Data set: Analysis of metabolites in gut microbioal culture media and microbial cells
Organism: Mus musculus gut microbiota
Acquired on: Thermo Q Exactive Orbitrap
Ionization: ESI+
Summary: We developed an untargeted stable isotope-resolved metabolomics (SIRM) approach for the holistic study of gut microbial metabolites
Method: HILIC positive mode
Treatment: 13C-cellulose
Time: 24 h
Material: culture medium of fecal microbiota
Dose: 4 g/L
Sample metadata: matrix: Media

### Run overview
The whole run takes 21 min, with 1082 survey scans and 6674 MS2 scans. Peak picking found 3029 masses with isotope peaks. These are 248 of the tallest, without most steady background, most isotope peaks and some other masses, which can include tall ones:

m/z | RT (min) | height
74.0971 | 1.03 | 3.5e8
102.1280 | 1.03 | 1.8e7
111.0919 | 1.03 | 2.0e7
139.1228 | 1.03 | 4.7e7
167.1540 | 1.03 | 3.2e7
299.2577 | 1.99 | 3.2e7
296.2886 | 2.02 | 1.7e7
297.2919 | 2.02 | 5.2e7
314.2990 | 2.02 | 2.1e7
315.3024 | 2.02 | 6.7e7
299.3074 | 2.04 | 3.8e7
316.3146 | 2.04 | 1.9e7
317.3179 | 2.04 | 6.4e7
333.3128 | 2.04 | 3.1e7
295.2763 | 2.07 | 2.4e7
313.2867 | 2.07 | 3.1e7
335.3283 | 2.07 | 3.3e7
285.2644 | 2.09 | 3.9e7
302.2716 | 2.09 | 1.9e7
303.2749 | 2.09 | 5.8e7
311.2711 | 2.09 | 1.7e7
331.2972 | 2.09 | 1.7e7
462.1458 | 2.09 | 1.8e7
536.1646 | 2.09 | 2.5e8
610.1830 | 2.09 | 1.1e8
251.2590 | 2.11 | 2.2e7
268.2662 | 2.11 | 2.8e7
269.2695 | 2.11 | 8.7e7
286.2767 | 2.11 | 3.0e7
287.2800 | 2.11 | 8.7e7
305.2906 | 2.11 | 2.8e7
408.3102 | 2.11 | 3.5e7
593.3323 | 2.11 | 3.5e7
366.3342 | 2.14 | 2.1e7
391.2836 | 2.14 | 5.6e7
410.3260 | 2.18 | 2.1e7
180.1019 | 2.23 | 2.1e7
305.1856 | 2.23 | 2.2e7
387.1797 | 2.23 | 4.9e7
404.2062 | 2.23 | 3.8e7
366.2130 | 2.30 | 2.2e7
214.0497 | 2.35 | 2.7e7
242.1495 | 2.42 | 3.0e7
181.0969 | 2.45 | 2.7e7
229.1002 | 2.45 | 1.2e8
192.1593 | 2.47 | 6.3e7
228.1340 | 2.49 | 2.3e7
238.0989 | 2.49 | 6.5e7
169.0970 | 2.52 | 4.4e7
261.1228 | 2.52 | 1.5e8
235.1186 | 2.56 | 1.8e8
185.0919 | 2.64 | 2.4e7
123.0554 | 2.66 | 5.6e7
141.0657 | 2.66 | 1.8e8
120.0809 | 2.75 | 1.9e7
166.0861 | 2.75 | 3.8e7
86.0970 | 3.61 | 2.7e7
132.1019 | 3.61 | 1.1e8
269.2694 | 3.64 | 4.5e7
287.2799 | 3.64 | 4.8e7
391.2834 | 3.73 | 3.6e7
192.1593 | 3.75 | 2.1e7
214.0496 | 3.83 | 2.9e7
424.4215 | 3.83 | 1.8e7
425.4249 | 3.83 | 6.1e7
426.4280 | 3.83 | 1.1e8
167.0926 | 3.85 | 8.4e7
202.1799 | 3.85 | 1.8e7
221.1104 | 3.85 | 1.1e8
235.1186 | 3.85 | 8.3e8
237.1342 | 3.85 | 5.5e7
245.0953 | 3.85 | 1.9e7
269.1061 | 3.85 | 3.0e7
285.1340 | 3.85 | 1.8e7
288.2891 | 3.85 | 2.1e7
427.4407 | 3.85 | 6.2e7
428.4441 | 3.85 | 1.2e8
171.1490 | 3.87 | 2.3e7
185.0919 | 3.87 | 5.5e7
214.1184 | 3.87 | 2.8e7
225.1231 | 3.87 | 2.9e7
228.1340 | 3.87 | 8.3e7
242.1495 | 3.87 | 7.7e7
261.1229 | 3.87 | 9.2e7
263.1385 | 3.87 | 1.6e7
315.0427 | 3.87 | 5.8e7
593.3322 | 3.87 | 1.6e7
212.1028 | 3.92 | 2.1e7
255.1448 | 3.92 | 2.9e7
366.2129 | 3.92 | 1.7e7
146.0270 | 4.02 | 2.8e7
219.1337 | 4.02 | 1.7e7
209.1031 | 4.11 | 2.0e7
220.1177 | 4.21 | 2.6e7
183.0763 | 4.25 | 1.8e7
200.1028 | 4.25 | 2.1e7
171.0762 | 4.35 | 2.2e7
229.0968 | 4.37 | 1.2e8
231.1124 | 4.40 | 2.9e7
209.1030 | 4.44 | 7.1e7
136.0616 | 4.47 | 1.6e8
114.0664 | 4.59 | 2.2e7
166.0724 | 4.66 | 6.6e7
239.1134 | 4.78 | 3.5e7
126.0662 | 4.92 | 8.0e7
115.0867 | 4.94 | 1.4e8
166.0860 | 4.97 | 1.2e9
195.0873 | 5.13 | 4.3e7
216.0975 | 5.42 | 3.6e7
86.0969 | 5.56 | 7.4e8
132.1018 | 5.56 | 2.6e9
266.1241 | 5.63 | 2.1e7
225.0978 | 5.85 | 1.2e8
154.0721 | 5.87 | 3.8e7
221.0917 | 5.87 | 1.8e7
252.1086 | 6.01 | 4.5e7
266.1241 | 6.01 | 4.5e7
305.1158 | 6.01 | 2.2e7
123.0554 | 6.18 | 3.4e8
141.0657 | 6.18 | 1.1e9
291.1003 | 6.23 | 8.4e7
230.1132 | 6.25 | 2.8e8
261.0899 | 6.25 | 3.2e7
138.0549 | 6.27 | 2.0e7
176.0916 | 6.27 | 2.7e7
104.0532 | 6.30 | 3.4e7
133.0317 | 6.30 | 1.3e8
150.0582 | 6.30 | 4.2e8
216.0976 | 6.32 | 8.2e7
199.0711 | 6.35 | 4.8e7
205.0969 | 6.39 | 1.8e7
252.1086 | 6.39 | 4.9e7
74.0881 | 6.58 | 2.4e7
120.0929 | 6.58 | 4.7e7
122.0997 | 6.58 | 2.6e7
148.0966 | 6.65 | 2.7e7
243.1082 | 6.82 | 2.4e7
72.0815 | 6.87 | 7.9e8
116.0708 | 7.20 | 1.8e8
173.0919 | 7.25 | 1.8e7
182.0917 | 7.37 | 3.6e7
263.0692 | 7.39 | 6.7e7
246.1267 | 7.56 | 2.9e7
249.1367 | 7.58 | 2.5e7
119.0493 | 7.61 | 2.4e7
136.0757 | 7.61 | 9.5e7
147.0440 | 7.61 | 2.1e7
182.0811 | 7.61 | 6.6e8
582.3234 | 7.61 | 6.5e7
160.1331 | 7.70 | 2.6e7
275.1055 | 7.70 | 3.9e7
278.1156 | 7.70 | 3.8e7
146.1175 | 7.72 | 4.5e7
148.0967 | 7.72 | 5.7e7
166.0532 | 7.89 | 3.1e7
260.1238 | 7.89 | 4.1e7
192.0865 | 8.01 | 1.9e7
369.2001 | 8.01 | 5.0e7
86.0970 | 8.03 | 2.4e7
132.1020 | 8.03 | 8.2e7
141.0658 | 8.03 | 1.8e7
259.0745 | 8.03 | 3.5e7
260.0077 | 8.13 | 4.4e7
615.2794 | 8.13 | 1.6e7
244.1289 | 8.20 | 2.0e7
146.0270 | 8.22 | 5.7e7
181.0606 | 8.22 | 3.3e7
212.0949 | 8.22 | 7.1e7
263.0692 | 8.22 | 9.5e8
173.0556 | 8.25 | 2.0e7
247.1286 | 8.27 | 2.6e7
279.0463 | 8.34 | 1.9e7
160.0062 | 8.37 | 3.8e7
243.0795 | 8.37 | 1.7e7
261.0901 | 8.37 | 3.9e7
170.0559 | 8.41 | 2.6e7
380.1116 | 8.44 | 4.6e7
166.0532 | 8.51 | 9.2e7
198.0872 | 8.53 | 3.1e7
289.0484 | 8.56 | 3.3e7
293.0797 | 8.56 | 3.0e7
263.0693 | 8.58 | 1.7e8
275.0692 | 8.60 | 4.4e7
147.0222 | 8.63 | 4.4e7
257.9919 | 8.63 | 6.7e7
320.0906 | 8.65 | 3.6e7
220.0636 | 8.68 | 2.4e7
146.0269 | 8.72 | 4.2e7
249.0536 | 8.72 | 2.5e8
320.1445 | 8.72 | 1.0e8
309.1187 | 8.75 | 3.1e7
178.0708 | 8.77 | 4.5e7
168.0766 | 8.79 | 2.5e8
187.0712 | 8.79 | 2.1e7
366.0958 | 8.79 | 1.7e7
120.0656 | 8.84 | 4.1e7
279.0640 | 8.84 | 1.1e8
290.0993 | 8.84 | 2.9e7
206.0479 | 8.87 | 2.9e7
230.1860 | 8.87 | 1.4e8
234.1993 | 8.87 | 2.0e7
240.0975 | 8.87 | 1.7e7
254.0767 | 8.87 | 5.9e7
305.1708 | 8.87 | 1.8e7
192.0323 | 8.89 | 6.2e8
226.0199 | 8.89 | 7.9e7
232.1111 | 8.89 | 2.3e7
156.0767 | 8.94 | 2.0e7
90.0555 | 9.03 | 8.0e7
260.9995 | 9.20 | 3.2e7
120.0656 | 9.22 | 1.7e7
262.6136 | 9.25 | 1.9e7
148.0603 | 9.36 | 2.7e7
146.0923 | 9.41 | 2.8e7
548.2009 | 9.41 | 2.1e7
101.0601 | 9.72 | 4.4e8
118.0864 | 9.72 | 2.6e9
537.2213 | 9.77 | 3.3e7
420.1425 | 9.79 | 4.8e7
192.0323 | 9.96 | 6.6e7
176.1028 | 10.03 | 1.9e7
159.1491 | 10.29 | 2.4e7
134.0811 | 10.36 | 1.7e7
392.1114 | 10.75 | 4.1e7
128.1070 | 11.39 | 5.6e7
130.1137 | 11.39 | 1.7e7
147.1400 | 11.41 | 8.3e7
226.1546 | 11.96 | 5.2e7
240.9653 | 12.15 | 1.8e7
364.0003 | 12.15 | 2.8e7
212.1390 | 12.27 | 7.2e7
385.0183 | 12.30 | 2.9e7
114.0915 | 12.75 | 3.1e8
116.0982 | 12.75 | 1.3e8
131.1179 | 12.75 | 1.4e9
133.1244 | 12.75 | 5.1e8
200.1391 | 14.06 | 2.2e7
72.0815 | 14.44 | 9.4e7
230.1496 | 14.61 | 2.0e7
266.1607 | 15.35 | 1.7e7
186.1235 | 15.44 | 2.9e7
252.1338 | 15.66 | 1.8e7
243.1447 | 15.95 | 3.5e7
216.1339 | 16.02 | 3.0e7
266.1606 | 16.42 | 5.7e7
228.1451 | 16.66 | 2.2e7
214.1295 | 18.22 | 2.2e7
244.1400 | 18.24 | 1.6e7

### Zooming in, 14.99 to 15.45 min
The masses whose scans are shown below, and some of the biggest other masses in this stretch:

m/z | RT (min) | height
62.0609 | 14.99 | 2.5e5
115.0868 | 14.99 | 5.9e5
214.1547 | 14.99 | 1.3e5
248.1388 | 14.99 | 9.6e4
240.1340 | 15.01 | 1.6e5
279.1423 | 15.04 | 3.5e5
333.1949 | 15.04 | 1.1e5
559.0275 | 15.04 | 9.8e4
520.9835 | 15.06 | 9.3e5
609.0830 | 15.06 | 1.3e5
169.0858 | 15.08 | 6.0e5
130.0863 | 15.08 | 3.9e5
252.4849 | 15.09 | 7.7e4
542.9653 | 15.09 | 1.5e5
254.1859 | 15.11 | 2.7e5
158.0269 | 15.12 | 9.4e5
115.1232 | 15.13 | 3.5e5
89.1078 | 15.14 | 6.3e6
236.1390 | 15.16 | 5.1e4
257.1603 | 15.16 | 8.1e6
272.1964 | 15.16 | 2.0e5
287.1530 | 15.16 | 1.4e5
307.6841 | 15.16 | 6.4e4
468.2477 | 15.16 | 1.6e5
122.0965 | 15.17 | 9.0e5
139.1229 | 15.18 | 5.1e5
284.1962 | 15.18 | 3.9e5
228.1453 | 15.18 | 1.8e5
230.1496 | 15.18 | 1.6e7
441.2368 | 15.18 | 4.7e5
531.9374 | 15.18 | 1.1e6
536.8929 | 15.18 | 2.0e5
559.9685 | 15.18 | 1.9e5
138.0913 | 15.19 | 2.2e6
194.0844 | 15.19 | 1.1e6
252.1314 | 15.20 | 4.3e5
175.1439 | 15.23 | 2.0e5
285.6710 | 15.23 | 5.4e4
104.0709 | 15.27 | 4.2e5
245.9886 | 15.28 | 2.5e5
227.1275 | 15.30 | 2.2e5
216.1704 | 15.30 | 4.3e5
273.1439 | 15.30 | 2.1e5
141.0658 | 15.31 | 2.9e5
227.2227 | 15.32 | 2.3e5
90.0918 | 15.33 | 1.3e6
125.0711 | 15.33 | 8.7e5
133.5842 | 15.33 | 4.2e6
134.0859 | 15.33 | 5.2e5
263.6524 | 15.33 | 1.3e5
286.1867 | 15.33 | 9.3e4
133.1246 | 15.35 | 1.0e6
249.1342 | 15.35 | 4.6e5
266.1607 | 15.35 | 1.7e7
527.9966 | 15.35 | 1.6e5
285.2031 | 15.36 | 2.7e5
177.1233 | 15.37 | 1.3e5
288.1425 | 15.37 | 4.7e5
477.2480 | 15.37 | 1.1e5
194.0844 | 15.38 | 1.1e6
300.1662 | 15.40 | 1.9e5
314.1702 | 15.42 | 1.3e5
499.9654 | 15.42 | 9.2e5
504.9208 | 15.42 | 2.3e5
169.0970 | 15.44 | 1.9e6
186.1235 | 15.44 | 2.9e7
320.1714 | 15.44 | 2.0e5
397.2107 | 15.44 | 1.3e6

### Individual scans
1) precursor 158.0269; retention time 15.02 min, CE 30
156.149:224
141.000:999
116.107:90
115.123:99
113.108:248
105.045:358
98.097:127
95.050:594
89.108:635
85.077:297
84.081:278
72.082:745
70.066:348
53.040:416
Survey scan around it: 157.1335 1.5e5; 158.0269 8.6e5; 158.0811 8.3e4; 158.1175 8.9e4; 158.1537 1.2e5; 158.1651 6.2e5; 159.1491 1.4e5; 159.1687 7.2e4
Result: [M+H]+ of C6H7NO2S; probably Benzenesulfonamide, NS(=O)(=O)c1ccccc1 or a near isomer. Much of the strong signal is not assigned to this ion. The spectrum may be mixed.

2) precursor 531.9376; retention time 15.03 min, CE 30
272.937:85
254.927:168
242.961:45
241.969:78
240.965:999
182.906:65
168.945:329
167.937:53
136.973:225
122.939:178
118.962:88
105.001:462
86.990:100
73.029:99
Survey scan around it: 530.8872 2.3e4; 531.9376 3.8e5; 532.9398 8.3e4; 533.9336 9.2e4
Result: Likely inorganic or metal-containing ion.

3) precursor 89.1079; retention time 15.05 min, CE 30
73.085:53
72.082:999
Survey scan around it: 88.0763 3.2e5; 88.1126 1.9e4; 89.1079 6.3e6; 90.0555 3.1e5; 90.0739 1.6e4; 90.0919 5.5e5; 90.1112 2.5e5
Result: Ion C4H13N2+, likely [M+H]+ of C4H12N2; structure open. Class: Organonitrogen compounds.
Structure candidates for C4H12N2 [M+H]+, most likely first: Putrescine, NCCCCN (16%) | 1,1-Dimethylethylenediamine, CN(C)CCN (5%) | N-Ethylethylenediamine, CCNCCN (3%) | none of these (76%)
Peak assignments: m/z 72.082 C4H10N+

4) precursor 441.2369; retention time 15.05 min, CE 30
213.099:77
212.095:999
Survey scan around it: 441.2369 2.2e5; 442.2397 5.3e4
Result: No confident match or formula.

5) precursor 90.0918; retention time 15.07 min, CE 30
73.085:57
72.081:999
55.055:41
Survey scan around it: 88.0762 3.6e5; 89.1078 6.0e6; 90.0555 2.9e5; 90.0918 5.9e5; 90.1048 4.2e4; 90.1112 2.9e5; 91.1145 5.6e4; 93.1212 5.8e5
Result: [M+H]+ of C4H11NO; a weak lead is Dimethylethanolamine, CN(C)CCO or something close to it. Class: Organonitrogen compounds. The spectrum may be mixed.
Structure candidates for C4H11NO [M+H]+, most likely first: Dimethylethanolamine, CN(C)CCO (37%) | none of these (63%)
Peak assignments: m/z 72.081 C4H10N+ | m/z 55.055 C4H7+

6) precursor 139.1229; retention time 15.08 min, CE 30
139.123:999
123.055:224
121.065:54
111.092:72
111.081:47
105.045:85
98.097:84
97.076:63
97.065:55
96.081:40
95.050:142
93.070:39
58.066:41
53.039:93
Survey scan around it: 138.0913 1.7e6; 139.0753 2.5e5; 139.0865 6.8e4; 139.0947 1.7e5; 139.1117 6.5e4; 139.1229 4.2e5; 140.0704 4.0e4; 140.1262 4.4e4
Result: Ion formula probably C8H15N2+. The spectrum may be mixed.

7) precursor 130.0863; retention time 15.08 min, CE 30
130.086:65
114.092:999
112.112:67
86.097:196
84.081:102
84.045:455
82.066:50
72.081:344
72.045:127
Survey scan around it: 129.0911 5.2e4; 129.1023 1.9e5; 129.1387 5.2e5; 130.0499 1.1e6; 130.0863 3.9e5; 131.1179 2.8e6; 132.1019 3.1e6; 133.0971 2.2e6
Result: Ion C6H12NO2+, likely [M+H]+ of C6H11NO2; structure open. The spectrum may be mixed.
Peak assignments: m/z 130.086 C6H12NO2+ (precursor) | m/z 86.097 C5H12N+ | m/z 84.081 C5H10N+ | m/z 84.045 C4H6NO+ | m/z 82.066 C5H8N+ | m/z 72.081 C4H10N+ | m/z 72.045 C3H6NO+

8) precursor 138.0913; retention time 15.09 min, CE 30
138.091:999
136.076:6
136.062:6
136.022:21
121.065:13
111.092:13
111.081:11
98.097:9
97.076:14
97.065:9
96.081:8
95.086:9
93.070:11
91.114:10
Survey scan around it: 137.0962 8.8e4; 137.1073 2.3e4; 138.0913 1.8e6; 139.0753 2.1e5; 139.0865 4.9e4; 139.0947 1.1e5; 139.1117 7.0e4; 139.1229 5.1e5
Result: Composition C8H12NO+; not identified further.

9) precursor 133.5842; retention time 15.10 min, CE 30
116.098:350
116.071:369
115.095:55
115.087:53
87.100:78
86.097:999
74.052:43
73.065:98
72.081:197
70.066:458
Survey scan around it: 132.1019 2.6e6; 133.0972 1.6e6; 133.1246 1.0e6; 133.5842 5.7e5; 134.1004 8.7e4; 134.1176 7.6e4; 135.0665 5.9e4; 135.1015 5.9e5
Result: No confident match or formula. The spectrum may be mixed.

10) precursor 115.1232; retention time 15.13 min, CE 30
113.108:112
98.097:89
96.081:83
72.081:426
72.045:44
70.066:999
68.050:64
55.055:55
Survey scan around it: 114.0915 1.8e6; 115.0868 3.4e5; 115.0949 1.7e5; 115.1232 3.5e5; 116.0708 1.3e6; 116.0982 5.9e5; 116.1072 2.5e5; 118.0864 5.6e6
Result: Ion C6H15N2+, likely [M+H]+ of C6H14N2; structure open. The spectrum may be mixed.
Peak assignments: m/z 98.097 C6H12N+ | m/z 72.081 C4H10N+ | m/z 70.066 C4H8N+ | m/z 55.055 C4H7+

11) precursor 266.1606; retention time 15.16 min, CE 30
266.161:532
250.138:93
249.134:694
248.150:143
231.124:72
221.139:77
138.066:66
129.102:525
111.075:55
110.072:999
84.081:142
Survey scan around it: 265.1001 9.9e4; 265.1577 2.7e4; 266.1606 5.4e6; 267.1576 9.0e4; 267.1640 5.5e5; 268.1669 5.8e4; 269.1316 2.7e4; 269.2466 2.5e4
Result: Ion C12H20N5O2+, likely [M+H]+ of C12H19N5O2; structure open. Class: Carboxylic acids and derivatives.
Structure candidates for C12H19N5O2 [M+H]+, most likely first: NCCCCC1NC(=O)C(Cc2cnc[nH]2)NC1=O (in silico) (15%) | none of these (85%)
Peak assignments: m/z 266.161 C12H20N5O2+ (precursor) | m/z 249.134 C12H17N4O2+ | m/z 248.150 C12H18N5O+ | m/z 231.124 C12H15N4O+ | m/z 138.066 C6H8N3O+ | m/z 129.102 C6H13N2O+ | m/z 110.072 C5H8N3+ | m/z 84.081 C5H10N+

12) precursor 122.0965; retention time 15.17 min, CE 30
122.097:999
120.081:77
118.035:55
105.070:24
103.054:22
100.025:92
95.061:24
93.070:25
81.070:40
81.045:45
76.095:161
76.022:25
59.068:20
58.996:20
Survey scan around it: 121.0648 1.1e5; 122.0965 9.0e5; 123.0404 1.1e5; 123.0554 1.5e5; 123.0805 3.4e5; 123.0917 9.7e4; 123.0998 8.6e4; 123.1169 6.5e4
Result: Ion formula probably C8H12N+. Another ion of the same compound would help confirm this.

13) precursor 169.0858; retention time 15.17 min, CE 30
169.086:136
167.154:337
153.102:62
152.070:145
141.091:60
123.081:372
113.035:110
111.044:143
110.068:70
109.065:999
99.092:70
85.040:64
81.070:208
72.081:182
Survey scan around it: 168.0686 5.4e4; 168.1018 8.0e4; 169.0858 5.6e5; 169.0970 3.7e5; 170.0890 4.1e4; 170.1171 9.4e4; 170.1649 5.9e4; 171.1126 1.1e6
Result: Ion C9H13O3+, likely [M+H]+ of C9H12O3; structure open.
Peak assignments: m/z 169.086 C9H13O3+ (precursor) | m/z 141.091 C8H13O2+ | m/z 123.081 C8H11O+ | m/z 111.044 C6H7O2+ | m/z 109.065 C7H9O+ | m/z 81.070 C6H9+

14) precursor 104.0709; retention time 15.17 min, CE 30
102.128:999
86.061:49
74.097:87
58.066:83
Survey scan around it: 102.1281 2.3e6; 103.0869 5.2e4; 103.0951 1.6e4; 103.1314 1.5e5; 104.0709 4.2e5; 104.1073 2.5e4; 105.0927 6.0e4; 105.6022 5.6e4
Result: Ion formula probably C4H10NO2+. Much of the strong signal is not assigned to this ion.

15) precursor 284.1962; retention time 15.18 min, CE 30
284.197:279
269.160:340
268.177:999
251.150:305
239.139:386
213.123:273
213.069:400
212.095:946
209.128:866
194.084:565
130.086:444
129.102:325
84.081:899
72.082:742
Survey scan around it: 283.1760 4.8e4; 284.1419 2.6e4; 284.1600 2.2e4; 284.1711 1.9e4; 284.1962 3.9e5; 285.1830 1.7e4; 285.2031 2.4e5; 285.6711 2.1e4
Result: Ion formula probably C14H26N3O3+. The call may need more than this one scan.
Peak assignments: m/z 284.197 C14H26N3O3+ (precursor) | m/z 239.139 C12H19N2O3+ | m/z 213.123 C10H17N2O3+ | m/z 209.128 C11H17N2O2+ | m/z 130.086 C6H12NO2+ | m/z 129.102 C6H13N2O+ | m/z 84.081 C5H10N+ | m/z 72.082 C4H10N+

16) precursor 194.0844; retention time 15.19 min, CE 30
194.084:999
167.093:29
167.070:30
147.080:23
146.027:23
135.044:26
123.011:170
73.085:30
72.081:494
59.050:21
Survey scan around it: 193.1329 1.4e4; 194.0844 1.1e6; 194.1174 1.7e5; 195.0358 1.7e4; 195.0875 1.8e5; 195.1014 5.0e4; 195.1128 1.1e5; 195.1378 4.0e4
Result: Ion formula probably C7H16NO3S+.
Peak assignments: m/z 194.084 C7H16NO3S+ (precursor) | m/z 146.027 C5H8NO2S+ | m/z 123.011 C3H7O3S+ | m/z 72.081 C4H10N+ | m/z 59.050 C3H7O+

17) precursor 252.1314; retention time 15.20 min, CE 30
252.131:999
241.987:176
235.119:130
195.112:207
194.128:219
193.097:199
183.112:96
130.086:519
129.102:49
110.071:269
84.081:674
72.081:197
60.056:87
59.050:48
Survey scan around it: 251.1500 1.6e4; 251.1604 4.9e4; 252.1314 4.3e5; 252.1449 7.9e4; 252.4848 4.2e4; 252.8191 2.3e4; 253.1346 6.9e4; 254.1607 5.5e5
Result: Ion C10H19N3NaO3+, likely [M+Na]+ of C10H19N3O3; structure open. Another ion of the same compound would help confirm this.
Peak assignments: m/z 252.131 C10H19N3NaO3+ (precursor) | m/z 195.112 C10H15N2O2+ | m/z 193.097 C10H13N2O2+ | m/z 183.112 C9H15N2O2+ | m/z 130.086 C6H12NO2+ | m/z 129.102 C6H13N2O+ | m/z 110.071 C5H8N3+ | m/z 84.081 C5H10N+ | m/z 72.081 C4H10N+ | m/z 59.050 C3H7O+

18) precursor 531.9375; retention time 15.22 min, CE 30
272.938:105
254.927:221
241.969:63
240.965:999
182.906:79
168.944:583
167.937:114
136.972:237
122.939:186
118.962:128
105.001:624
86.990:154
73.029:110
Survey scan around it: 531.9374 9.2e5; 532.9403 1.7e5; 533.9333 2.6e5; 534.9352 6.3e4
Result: Likely inorganic or metal-containing ion.

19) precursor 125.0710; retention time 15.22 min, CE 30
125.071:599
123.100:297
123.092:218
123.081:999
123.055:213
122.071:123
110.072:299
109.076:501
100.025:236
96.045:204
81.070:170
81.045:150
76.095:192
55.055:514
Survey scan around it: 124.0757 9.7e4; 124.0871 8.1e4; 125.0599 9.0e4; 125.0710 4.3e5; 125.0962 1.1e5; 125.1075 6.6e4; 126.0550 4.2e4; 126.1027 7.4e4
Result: Ion formula probably C6H9N2O+. The call may need more than this one scan.

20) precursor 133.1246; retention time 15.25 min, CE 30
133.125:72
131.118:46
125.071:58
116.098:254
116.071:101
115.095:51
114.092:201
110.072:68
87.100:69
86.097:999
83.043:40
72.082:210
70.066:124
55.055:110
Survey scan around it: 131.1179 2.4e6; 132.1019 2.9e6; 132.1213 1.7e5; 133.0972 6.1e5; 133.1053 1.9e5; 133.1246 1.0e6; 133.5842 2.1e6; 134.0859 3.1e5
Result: Composition C6H15N2O+; not identified further. Class: Carboxylic acids and derivatives. The selected precursor is its M+2 isotope peak. The spectrum may be mixed.

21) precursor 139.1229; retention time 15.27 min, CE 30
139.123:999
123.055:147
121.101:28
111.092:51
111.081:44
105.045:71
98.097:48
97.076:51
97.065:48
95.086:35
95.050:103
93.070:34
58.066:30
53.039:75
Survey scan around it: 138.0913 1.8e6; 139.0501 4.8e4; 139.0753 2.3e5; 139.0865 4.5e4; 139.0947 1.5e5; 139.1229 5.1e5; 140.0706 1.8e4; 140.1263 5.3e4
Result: Ion formula probably C8H15N2+. The spectrum may be mixed.

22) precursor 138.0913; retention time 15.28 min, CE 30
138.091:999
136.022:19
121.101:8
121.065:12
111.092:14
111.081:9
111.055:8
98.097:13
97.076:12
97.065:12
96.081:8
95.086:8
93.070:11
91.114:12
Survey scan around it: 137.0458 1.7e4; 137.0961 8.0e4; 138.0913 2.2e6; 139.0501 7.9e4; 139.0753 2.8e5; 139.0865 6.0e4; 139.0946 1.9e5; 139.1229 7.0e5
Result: Composition C8H12NO+; not identified further.
Peak assignments: m/z 138.091 C8H12NO+ (precursor) | m/z 121.065 C8H9O+ | m/z 111.081 C7H11O+ | m/z 97.065 C6H9O+ | m/z 96.081 C6H10N+ | m/z 95.086 C7H11+ | m/z 93.070 C7H9+

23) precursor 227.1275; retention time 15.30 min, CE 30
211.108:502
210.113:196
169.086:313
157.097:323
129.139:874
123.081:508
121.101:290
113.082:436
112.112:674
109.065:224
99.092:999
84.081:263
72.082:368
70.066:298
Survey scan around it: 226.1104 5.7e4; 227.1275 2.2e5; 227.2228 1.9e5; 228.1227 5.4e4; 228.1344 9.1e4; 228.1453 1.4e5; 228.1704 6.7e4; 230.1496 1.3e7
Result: Fragments with one fitting formula: 121.101 C9H13+, 99.092 C5H11N2+, 84.081 C5H10N+, 72.082 C4H10N+, 70.066 C4H8N+. Often a marker: 84.081 (lysine or pipecolate immonium), 70.066 (proline immonium); isomers are possible. The spectrum may be mixed.

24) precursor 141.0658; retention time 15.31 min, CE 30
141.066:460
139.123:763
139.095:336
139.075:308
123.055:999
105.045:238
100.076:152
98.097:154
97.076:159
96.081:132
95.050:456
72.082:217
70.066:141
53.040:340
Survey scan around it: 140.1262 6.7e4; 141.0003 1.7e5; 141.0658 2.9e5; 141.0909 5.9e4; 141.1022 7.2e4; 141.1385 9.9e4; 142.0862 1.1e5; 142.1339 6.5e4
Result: Ion C6H9N2O2+, likely [M+H]+ of C6H8N2O2; structure open. The spectrum may be mixed.

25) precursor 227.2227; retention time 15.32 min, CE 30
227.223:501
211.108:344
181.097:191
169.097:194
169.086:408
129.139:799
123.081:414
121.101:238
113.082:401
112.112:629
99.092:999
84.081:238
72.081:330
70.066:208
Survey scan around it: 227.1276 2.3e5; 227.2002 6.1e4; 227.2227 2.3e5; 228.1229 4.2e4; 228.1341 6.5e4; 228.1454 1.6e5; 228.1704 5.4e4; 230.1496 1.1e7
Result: Fragments with one fitting formula: 129.139 C7H17N2+, 112.112 C7H14N+, 99.092 C5H11N2+, 84.081 C5H10N+, 72.081 C4H10N+, 70.066 C4H8N+. Often a marker: 84.081 (lysine or pipecolate immonium), 70.066 (proline immonium); isomers are possible. Formula candidates: C12H27N4+ 0.10. The spectrum may be mixed.

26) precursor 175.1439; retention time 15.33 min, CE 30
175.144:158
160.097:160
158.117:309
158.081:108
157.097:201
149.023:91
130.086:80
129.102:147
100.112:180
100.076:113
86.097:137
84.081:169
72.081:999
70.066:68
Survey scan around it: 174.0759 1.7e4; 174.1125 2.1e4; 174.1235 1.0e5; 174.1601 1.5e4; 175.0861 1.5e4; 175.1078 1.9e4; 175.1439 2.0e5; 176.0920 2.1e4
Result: Ion formula probably C8H19N2O2+. The call may need more than this one scan.
Peak assignments: m/z 175.144 C8H19N2O2+ (precursor) | m/z 158.117 C8H16NO2+ | m/z 130.086 C6H12NO2+ | m/z 129.102 C6H13N2O+ | m/z 100.112 C6H14N+ | m/z 100.076 C5H10NO+ | m/z 86.097 C5H12N+ | m/z 84.081 C5H10N+ | m/z 72.081 C4H10N+ | m/z 70.066 C4H8N+

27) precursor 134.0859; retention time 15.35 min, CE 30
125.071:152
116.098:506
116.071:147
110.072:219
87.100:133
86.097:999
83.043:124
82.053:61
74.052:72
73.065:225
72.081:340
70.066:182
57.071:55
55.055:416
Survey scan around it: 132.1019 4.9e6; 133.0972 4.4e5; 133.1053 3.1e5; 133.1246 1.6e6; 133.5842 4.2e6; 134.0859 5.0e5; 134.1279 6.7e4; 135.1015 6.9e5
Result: Fragments with one fitting formula: 86.097 C5H12N+, 57.071 C4H9+. Often a marker: 86.097 (leucine or isoleucine immonium); isomers are possible. The spectrum may be mixed.

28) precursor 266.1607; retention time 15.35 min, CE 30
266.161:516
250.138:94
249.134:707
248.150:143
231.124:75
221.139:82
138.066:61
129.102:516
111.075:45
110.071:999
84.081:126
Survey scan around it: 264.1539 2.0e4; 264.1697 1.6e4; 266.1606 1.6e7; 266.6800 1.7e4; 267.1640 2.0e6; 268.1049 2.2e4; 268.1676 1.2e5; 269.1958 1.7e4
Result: Ion C12H20N5O2+, likely [M+H]+ of C12H19N5O2; structure open. Class: Carboxylic acids and derivatives.
Structure candidates for C12H19N5O2 [M+H]+, most likely first: NCCCCC1NC(=O)C(Cc2cnc[nH]2)NC1=O (in silico) (15%) | none of these (85%)
Peak assignments: m/z 266.161 C12H20N5O2+ (precursor) | m/z 249.134 C12H17N4O2+ | m/z 248.150 C12H18N5O+ | m/z 231.124 C12H15N4O+ | m/z 138.066 C6H8N3O+ | m/z 129.102 C6H13N2O+ | m/z 110.071 C5H8N3+ | m/z 84.081 C5H10N+

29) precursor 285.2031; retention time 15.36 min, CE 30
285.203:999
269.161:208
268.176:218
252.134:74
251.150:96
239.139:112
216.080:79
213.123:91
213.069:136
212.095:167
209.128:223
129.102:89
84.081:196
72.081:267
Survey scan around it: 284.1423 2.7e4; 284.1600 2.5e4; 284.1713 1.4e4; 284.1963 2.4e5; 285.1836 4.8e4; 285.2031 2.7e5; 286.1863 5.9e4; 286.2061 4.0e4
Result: Ion formula probably C12H25N6O2+. The call may need more than this one scan.
Structure candidates for C12H24N6O2 [M+H]+, most likely first: N=C(N)NCCCCNC(=O)C1CCCN1C(=O)CN (in silico) (16%) | none of these (84%)
Peak assignments: m/z 285.203 C12H25N6O2+ (precursor) | m/z 268.176 C12H22N5O2+ | m/z 239.139 C10H17N5O2+• | m/z 213.123 C8H15N5O2+• | m/z 129.102 C6H13N2O+ | m/z 84.081 C5H10N+ | m/z 72.081 C4H10N+

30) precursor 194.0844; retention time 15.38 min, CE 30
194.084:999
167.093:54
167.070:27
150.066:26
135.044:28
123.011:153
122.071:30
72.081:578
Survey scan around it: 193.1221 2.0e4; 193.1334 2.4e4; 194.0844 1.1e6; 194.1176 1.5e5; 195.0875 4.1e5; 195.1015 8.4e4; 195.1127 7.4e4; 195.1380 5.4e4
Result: Fragments with one fitting formula: 72.081 C4H10N+.

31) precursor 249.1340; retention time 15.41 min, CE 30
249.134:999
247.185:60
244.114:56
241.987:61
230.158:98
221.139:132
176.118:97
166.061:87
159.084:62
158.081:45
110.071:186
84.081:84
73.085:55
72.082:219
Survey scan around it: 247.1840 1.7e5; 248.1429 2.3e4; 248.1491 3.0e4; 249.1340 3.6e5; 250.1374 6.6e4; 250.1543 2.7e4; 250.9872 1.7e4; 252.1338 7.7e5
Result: This mass peaks at the same time as that of scan 11, and the two masses fit one molecule, C12H19N5O2, as [M+H]+ there and [M+H-NH3]+ here. Without that clue: [M+H]+ of C12H16N4O2; a weak lead is Histidylproline diketopiperazine, O=C1NC(Cc2cnc[nH]2)C(=O)N2CCCCC12 or something close to it.
Structure candidates for C12H16N4O2 [M+H]+, most likely first: Histidylproline diketopiperazine, O=C1NC(Cc2cnc[nH]2)C(=O)N2CCCCC12 (41%) | none of these (59%)
Peak assignments: m/z 249.134 C12H17N4O2+ (precursor) | m/z 176.118 C10H14N3+ | m/z 166.061 C7H8N3O2+ | m/z 110.071 C5H8N3+ | m/z 84.081 C5H10N+ | m/z 72.082 C4H10N+

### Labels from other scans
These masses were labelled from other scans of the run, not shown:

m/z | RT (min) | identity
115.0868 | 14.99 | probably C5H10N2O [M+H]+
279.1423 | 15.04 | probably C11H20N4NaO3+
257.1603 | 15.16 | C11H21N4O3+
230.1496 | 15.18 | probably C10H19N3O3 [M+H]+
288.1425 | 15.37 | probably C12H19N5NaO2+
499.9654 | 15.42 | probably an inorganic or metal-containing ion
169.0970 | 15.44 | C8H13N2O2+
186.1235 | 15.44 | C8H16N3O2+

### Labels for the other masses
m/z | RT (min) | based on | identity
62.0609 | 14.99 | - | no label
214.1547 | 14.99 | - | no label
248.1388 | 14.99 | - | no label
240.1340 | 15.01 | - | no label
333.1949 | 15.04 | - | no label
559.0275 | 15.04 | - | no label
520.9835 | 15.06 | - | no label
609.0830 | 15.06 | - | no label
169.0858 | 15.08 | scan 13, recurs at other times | probably C9H12O3 [M+H]+ (perhaps background, or a peak's tail)
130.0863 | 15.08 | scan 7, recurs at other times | probably C6H11NO2 [M+H]+ (the spectrum may be mixed) (perhaps background, or a peak's tail)
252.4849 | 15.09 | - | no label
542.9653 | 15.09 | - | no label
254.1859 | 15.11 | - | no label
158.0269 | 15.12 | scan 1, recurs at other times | likely Benzenesulfonamide or an isomer, C6H7NO2S [M+H]+ (the spectrum may be mixed) (perhaps background, or a peak's tail)
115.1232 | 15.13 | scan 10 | probably C6H14N2 [M+H]+ (the spectrum may be mixed)
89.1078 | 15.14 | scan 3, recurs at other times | probably C4H12N2 [M+H]+ (perhaps background, or a peak's tail)
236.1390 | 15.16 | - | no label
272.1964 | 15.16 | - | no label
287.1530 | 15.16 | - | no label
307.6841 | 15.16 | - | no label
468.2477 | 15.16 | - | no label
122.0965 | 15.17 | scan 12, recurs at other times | tentatively C8H12N+ (perhaps background, or a peak's tail)
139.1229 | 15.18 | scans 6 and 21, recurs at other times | tentatively C8H15N2+ (the spectrum may be mixed) (perhaps background, or a peak's tail)
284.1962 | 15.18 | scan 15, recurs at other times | tentatively C14H26N3O3+ (perhaps background, or a peak's tail)
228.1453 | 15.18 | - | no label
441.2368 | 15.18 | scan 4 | no label
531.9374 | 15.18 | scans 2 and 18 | probably an inorganic or metal-containing ion
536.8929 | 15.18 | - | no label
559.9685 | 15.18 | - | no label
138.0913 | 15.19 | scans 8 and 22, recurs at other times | probably C8H12NO+ (perhaps background, or a peak's tail)
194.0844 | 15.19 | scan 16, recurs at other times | tentatively C7H16NO3S+ (perhaps background, or a peak's tail)
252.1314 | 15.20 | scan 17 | probably C10H19N3O3 [M+Na]+
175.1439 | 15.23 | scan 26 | tentatively C8H19N2O2+
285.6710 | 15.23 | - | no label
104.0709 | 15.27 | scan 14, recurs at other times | tentatively C4H10NO2+ (the spectrum may be mixed) (perhaps background, or a peak's tail)
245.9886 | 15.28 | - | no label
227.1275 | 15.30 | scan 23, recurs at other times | no label (perhaps background, or a peak's tail)
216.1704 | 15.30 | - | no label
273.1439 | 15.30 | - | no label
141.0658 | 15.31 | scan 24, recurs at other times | probably C6H8N2O2 [M+H]+ (the spectrum may be mixed) (perhaps background, or a peak's tail)
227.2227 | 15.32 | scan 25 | no label
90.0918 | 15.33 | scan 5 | tentatively Dimethylethanolamine or an isomer, C4H11NO [M+H]+ (the spectrum may be mixed)
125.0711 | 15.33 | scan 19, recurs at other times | tentatively C6H9N2O+ (perhaps background, or a peak's tail)
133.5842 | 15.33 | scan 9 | no label
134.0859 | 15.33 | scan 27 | no label
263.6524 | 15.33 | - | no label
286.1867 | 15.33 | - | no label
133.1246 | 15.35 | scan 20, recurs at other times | perhaps an isotope peak of C6H15N2O+ (perhaps background, or a peak's tail)
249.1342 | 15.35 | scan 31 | tentatively Histidylproline diketopiperazine or an isomer, C12H16N4O2 [M+H]+
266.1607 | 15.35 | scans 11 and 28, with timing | probably [M+NH4]+ of the molecule that gives 249.1342 (tentatively Histidylproline diketopiperazine or an isomer)
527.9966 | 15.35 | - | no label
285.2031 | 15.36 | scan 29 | tentatively C12H25N6O2+
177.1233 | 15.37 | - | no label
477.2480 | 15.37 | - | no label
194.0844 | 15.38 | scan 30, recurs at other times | no label (perhaps background, or a peak's tail)
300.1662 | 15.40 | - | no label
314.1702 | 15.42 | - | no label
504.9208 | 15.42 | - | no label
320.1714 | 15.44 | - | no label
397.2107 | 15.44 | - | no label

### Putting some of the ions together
- At 15.35 min, 2 masses probably come from one molecule, tentatively Histidylproline diketopiperazine or an isomer (C12H16N4O2): 249.1342 [M+H]+ and 266.1607 [M+NH4]+.